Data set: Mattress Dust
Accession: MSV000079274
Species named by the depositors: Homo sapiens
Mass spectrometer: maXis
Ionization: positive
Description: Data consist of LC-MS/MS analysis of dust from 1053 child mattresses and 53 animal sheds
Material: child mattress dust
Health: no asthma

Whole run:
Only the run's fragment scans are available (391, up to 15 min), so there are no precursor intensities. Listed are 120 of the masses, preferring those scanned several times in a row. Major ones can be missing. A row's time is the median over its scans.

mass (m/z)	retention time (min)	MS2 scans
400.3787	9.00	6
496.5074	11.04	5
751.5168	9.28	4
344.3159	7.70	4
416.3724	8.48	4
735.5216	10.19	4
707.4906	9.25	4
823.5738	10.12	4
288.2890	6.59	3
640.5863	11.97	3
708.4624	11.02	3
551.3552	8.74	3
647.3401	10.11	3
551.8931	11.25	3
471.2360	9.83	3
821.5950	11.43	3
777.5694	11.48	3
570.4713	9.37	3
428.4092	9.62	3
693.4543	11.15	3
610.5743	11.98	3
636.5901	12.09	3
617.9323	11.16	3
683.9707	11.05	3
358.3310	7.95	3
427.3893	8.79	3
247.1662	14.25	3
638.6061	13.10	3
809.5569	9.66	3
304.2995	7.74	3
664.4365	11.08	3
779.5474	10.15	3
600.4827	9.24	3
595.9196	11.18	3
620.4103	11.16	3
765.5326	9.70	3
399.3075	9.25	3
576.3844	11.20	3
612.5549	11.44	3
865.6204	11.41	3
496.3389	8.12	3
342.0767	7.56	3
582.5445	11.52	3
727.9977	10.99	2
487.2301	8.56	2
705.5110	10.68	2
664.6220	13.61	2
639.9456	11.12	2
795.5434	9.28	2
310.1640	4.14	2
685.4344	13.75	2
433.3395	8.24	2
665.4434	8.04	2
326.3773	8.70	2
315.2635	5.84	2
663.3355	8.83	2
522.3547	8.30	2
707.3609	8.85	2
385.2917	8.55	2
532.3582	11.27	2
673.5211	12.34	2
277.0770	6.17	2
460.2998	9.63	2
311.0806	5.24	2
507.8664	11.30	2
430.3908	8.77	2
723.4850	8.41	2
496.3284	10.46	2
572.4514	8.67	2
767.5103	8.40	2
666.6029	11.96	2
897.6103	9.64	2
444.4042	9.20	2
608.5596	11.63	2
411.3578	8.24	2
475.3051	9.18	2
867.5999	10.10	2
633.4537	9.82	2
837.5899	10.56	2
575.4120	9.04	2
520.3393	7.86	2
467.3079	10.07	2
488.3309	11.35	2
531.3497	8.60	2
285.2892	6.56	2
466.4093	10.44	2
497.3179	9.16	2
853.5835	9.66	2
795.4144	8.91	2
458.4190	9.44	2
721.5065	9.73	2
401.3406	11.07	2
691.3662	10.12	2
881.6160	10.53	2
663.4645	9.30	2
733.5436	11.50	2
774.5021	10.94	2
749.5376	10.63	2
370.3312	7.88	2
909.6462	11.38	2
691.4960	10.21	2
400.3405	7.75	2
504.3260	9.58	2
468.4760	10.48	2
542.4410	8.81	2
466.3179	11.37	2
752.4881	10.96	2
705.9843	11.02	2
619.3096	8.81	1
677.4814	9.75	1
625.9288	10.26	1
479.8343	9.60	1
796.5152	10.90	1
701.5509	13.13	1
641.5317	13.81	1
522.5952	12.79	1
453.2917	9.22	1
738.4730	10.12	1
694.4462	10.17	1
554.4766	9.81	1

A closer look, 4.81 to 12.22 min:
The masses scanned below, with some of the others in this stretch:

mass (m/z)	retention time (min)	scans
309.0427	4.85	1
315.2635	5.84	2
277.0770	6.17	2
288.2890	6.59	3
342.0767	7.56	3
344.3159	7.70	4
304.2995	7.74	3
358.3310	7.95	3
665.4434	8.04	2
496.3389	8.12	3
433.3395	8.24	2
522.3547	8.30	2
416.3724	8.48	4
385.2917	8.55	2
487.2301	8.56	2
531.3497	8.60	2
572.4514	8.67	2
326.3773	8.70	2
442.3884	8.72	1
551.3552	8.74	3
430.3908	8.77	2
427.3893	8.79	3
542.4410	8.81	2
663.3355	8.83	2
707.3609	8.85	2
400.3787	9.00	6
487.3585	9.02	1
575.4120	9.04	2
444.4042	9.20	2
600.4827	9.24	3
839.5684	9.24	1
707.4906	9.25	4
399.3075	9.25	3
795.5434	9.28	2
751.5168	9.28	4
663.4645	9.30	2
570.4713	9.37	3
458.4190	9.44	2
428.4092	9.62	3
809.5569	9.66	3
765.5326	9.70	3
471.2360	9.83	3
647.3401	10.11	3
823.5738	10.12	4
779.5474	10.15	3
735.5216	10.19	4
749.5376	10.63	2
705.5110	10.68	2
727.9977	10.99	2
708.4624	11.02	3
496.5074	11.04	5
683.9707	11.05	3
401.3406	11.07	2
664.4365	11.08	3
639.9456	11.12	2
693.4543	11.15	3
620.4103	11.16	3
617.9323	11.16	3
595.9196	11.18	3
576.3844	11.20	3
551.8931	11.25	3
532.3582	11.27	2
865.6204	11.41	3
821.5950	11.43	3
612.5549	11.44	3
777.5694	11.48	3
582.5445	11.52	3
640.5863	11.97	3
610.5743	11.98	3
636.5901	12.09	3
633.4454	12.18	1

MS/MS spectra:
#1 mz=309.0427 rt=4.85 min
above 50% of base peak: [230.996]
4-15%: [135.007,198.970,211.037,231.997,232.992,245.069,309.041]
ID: Tentatively Sulisobenzone, COc1cc(O)c(C(=O)c2ccccc2)cc1S(=O)(=O)O (C14H12O6S, [M+H]+). (p = 0.57). Likely class: Benzene and substituted derivatives.
Possible structures for C14H12O6S [M+H]+ (probability):
Sulisobenzone, COc1cc(O)c(C(=O)c2ccccc2)cc1S(=O)(=O)O (0.57)
4-benzoyl-3-hydroxy-2-methoxybenzenesulfonic acid, COc1c(S(=O)(=O)O)ccc(C(=O)c2ccccc2)c1O (0.03)
none of these (0.40)
Peak assignments:
211.037 = C13H7O3+
230.996 = C8H7O6S+
309.041 = precursor

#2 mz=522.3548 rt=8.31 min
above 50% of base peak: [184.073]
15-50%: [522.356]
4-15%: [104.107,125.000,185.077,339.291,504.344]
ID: Level 3: LPC 18:1 | C26H52NO7P | [M+H]+. The chain is known only by its carbons and double bonds.
Peak assignments:
104.107 = C5H14NO+
125.000 = C2H6O4P+
184.073 = C5H15NO4P+
504.344 = C26H51NO6P+
522.356 = precursor

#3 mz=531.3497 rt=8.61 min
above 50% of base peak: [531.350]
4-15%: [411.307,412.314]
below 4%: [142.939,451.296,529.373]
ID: Tentatively CCCCCCCCCCCCOCCOCCOCCOCCOCCOCCOCC(=O)O or a related isomer (C26H52O9, [M+Na]+). A better scan would help confirm this. (p = 0.62)

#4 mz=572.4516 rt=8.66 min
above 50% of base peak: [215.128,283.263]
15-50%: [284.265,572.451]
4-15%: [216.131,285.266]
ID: Tentative composition C32H62NO7+. (p = 0.67).
Possible structures for C32H62NO7 [M]+ (probability):
CCCCCCCCCCCCCCCC(=O)OCC[N+](C)(CCO)CCOC(=O)CCCCCCCC(=O)O (in silico) (0.14)
none of these (0.86)
Peak assignments:
215.128 = C11H19O4+
283.263 = C18H35O2+
572.451 = precursor

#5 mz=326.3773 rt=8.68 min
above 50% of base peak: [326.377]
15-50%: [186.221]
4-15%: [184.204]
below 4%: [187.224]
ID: [M]+ of C22H48N: Didecyl-dimethylammonium, CCCCCCCCCC[N+](C)(C)CCCCCCCCCC, or an isomer much like it. (p = 0.96). Likely class: Organonitrogen compounds.
Peak assignments:
184.204 = C12H26N+
186.221 = C12H28N+
326.377 = precursor

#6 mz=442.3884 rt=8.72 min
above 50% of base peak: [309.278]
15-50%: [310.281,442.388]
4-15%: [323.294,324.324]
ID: Tentative composition C26H52NO4+. A better scan would help confirm this. (p = 0.87).
Peak assignments:
309.278 = C20H37O2+
323.294 = C21H39O2+
324.324 = C21H42NO+
442.388 = precursor

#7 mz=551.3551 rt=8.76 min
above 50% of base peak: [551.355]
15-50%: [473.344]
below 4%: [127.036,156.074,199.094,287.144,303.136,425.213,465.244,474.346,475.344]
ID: Tentative composition C29H52NaO8+.

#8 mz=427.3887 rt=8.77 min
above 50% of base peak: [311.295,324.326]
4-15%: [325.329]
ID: Tentatively carboxymethyl-dimethyl-[3-(octadecanoylamino)propyl]azanium, CCCCCCCCCCCCCCCCCC(=O)NCCC[N+](C)(C)CC(=O)[O-] or a related isomer (C25H50N2O3, [M+H]+). (p = 0.53).
Peak assignments:
311.295 = C20H39O2+
324.326 = C21H42NO+

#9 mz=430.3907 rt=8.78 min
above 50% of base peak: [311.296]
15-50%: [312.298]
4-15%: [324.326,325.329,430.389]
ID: Tentatively bis(2-hydroxyethyl)-methyl-(2-octadecanoyloxyethyl)azanium, CCCCCCCCCCCCCCCCCC(=O)OCC[N+](C)(CCO)CCO or a related isomer (C25H52NO4, [M]+). (p = 0.61).
Peak assignments:
311.296 = C20H39O2+
324.326 = C21H42NO+
430.389 = precursor

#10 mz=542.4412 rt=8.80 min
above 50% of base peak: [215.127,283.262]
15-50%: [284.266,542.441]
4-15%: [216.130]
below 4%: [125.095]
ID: Tentative composition C31H60NO6+. (p = 0.67).
Possible structures for C31H60NO6 [M]+ (probability):
CCCCCCCCCCCCCCCC(=O)OCC[N+](C)(C)CCOC(=O)CCCCCCCC(=O)O (in silico) (0.15)
none of these (0.85)
Peak assignments:
215.127 = C11H19O4+
283.262 = C18H35O2+
542.441 = precursor

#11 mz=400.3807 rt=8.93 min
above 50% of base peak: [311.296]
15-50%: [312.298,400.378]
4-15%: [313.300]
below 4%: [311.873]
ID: Tentatively 2-hydroxyethyl-dimethyl-(2-octadecanoyloxyethyl)azanium, CCCCCCCCCCCCCCCCCC(=O)OCC[N+](C)(C)CCO or a related isomer (C24H50NO3, [M]+). (p = 0.59).
Peak assignments:
311.296 = C20H39O2+
400.378 = precursor

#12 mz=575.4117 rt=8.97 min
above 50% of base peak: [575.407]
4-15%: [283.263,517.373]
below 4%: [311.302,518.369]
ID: Ion formula C29H60NaO9+; adduct and structure open. Another ion of the same compound would help confirm this.

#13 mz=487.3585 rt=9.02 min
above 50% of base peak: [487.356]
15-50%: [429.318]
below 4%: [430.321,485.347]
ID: C25H52NaO7+; most likely C25H52O7 as [M+Na]+. No structure assigned. Another ion of the same compound would help confirm this. (p = 0.72)

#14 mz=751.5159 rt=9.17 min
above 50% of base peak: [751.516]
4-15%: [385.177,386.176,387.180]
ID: Tentative composition C37H76NaO13+. Another ion of the same compound would help confirm this.

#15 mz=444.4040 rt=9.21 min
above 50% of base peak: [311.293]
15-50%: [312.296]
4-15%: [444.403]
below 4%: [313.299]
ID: Tentative composition C26H54NO4+. (p = 0.68).
Possible structures for C26H54NO4 [M]+ (probability):
CCCCCCCCCCCCCCCCCC(=O)OCC[N+](C)(C)CCOCCO (in silico) (0.11)
none of these (0.89)
Peak assignments:
311.293 = C20H39O2+
444.403 = precursor

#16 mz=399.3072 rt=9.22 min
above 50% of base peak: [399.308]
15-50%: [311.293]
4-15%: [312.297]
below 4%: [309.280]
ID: Tentatively 2-[2-[2-(2-tridecan-7-yloxyethoxy)ethoxy]ethoxy]ethanol, CCCCCCC(CCCCCC)OCCOCCOCCOCCO or a related isomer (C21H44O5, [M+Na]+). Another ion of the same compound would help confirm this. (p = 0.52).
Peak assignments:
309.280 = C20H37O2+
311.293 = C20H39O2+
399.308 = precursor

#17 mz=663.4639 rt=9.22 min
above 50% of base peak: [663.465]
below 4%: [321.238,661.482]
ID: Tentatively CCCCCCCCCCCCOCCOCCCOCCOCCOCCOCCOCCOCCOCCOCCO or a related isomer (C33H68O11, [M+Na]+). (p = 0.50) Likely class: Organooxygen compounds. Another ion of the same compound would help confirm this.

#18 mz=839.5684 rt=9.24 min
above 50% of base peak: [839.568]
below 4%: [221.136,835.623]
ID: C41H84NaO15+; most likely C41H84O15 as [M+Na]+. No structure assigned. Another ion of the same compound would help confirm this. (p = 0.82).
Peak assignments:
221.136 = C10H21O5+
839.568 = precursor

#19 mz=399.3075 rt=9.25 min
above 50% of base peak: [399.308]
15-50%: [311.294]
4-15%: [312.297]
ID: Tentatively 2-[2-[2-(2-tridecan-7-yloxyethoxy)ethoxy]ethoxy]ethanol, CCCCCCC(CCCCCC)OCCOCCOCCOCCO or a related isomer (C21H44O5, [M+Na]+). Another ion of the same compound would help confirm this. (p = 0.52).
Peak assignments:
311.294 = C20H39O2+
399.308 = precursor

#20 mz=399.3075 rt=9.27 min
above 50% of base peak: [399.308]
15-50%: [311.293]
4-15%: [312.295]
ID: Tentatively 2-[2-[2-(2-tridecan-7-yloxyethoxy)ethoxy]ethoxy]ethanol, CCCCCCC(CCCCCC)OCCOCCOCCOCCO or a related isomer (C21H44O5, [M+Na]+). Another ion of the same compound would help confirm this. (p = 0.52).
Peak assignments:
311.293 = C20H39O2+
399.308 = precursor

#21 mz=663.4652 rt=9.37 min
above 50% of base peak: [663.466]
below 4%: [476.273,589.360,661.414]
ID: Ion formula C33H68NaO11+; adduct and structure open. Another ion of the same compound would help confirm this.

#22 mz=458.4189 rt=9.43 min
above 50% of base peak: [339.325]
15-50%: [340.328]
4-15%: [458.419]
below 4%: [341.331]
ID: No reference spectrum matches. Formula candidates: C27H56NO4+, score 0.52.

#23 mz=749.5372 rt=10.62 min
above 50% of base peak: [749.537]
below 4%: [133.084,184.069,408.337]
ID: Ion formula C38H78NaO12+; adduct and structure open. Another ion of the same compound would help confirm this. (p = 0.95)

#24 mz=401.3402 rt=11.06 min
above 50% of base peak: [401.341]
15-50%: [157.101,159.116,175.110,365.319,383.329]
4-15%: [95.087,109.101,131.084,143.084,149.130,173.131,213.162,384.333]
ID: [M+H]+ of C27H44O2. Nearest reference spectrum 7-Oxocholesterol, CC(C)CCCC(C)C1CCC2C3C(=O)C=C4CC(O)CCC4(C)C3CCC12C; the fit is partial, so an isomer is as likely. The spectrum does not separate it from Calcidiol (C=C1CCC(O)CC1=CC=C1CCCC2(C)C1CCC2C(C)CCCC(C)(C)O).
Peak assignments:
109.101 = C8H13+
131.084 = C10H11+
143.084 = C11H11+
149.130 = C11H17+
157.101 = C12H13+
159.116 = C12H15+
173.131 = C13H17+
175.110 = C12H15O+
213.162 = C16H21+
365.319 = C27H41+
383.329 = C27H43O+
401.341 = precursor

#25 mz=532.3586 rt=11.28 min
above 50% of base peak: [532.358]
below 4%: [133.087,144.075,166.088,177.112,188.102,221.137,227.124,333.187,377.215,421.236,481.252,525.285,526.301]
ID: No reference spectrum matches. Formula candidates: C26H50N3O8+, score 0.09.

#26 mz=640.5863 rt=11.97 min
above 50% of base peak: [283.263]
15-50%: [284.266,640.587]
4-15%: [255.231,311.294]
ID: Tentative composition C39H78NO5+.
Peak assignments:
255.231 = C16H31O2+
283.263 = C18H35O2+
311.294 = C20H39O2+
640.587 = precursor

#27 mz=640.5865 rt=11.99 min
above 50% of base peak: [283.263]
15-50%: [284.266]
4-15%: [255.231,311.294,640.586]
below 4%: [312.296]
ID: Tentative composition C39H78NO5+.
Peak assignments:
255.231 = C16H31O2+
283.263 = C18H35O2+
311.294 = C20H39O2+
640.586 = precursor

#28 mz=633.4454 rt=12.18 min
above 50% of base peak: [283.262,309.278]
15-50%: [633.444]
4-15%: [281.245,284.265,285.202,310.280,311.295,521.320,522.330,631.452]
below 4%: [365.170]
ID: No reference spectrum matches. Formula candidates: C34H66O8P+, score 0.10.

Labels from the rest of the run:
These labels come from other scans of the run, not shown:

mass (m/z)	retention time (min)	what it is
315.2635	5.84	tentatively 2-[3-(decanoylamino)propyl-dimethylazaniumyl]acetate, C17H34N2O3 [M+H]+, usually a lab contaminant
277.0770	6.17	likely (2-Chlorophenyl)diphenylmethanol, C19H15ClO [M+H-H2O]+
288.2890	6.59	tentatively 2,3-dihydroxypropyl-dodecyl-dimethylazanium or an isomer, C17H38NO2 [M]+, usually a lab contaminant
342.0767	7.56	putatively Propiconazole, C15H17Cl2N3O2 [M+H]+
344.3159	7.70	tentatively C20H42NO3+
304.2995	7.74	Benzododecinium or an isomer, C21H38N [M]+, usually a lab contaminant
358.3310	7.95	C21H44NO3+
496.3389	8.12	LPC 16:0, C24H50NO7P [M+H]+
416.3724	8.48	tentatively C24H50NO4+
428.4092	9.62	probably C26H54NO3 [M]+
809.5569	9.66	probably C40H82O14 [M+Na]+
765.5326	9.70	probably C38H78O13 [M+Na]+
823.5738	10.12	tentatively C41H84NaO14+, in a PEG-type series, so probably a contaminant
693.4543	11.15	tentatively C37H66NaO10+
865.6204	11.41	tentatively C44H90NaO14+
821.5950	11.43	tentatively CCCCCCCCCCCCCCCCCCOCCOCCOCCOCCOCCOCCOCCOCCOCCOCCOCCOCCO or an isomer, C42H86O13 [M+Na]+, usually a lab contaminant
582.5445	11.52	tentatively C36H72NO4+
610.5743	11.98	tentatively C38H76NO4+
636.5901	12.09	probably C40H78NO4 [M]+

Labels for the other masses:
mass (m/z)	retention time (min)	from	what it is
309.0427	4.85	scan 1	tentatively Sulisobenzone, C14H12O6S [M+H]+
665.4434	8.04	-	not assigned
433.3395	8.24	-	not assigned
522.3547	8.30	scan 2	LPC 18:1, C26H52NO7P [M+H]+
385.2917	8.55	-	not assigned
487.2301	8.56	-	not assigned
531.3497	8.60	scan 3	tentatively CCCCCCCCCCCCOCCOCCOCCOCCOCCOCCOCC(=O)O or an isomer, C26H52O9 [M+Na]+, usually a lab contaminant
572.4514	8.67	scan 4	tentatively C32H62NO7+
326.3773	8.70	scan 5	Didecyl-dimethylammonium or an isomer, C22H48N [M]+, usually a lab contaminant
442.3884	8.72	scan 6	tentatively C26H52NO4+
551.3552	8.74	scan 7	tentatively C29H52NaO8+
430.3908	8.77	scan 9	tentatively bis(2-hydroxyethyl)-methyl-(2-octadecanoyloxyethyl)azanium or an isomer, C25H52NO4 [M]+, usually a lab contaminant
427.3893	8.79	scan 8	tentatively carboxymethyl-dimethyl-[3-(octadecanoylamino)propyl]azanium or an isomer, C25H50N2O3 [M+H]+, usually a lab contaminant
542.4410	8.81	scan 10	tentatively C31H60NO6+
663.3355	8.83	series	likely an ethoxylated polymer, in a series with steps of C2H4O
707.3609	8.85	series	likely an ethoxylated polymer, in a series with steps of C2H4O
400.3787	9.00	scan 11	tentatively 2-hydroxyethyl-dimethyl-(2-octadecanoyloxyethyl)azanium or an isomer, C24H50NO3 [M]+, usually a lab contaminant
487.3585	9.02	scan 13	probably C25H52O7 [M+Na]+
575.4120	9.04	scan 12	probably C29H60NaO9+
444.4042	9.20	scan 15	tentatively C26H54NO4+
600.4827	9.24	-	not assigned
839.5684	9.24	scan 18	probably C41H84O15 [M+Na]+
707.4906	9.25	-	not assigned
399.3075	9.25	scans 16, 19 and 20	tentatively 2-[2-[2-(2-tridecan-7-yloxyethoxy)ethoxy]ethoxy]ethanol or an isomer, C21H44O5 [M+Na]+, usually a lab contaminant
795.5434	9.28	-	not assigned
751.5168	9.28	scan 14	tentatively C37H76NaO13+
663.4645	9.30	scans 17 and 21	tentatively CCCCCCCCCCCCOCCOCCCOCCOCCOCCOCCOCCOCCOCCOCCO or an isomer, C33H68O11 [M+Na]+, usually a lab contaminant
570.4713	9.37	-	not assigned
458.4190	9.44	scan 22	not assigned
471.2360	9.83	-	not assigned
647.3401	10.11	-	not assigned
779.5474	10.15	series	likely an ethoxylated polymer, in a series with steps of C2H4O
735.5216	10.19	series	likely an ethoxylated polymer, in a series with steps of C2H4O
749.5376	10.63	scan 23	probably C38H78NaO12+
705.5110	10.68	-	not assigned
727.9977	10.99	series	likely an ethoxylated polymer, in a series with steps of C2H4O
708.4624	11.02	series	likely an ethoxylated polymer, in a series with steps of C2H4O
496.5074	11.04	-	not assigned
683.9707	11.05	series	likely an ethoxylated polymer, in a series with steps of C2H4O
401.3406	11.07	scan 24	tentatively 7-Oxocholesterol or an isomer, C27H44O2 [M+H]+
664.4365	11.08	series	likely an ethoxylated polymer, in a series with steps of C2H4O
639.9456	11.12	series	likely an ethoxylated polymer, in a series with steps of C2H4O
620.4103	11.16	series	likely an ethoxylated polymer, in a series with steps of C2H4O
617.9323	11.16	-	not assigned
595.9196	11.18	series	likely an ethoxylated polymer, in a series with steps of C2H4O
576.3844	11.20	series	likely an ethoxylated polymer, in a series with steps of C2H4O
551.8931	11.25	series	likely an ethoxylated polymer, in a series with steps of C2H4O
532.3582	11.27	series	likely an ethoxylated polymer, in a series with steps of C2H4O
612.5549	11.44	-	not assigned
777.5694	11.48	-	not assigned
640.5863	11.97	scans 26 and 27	tentatively C39H78NO5+
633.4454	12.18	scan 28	not assigned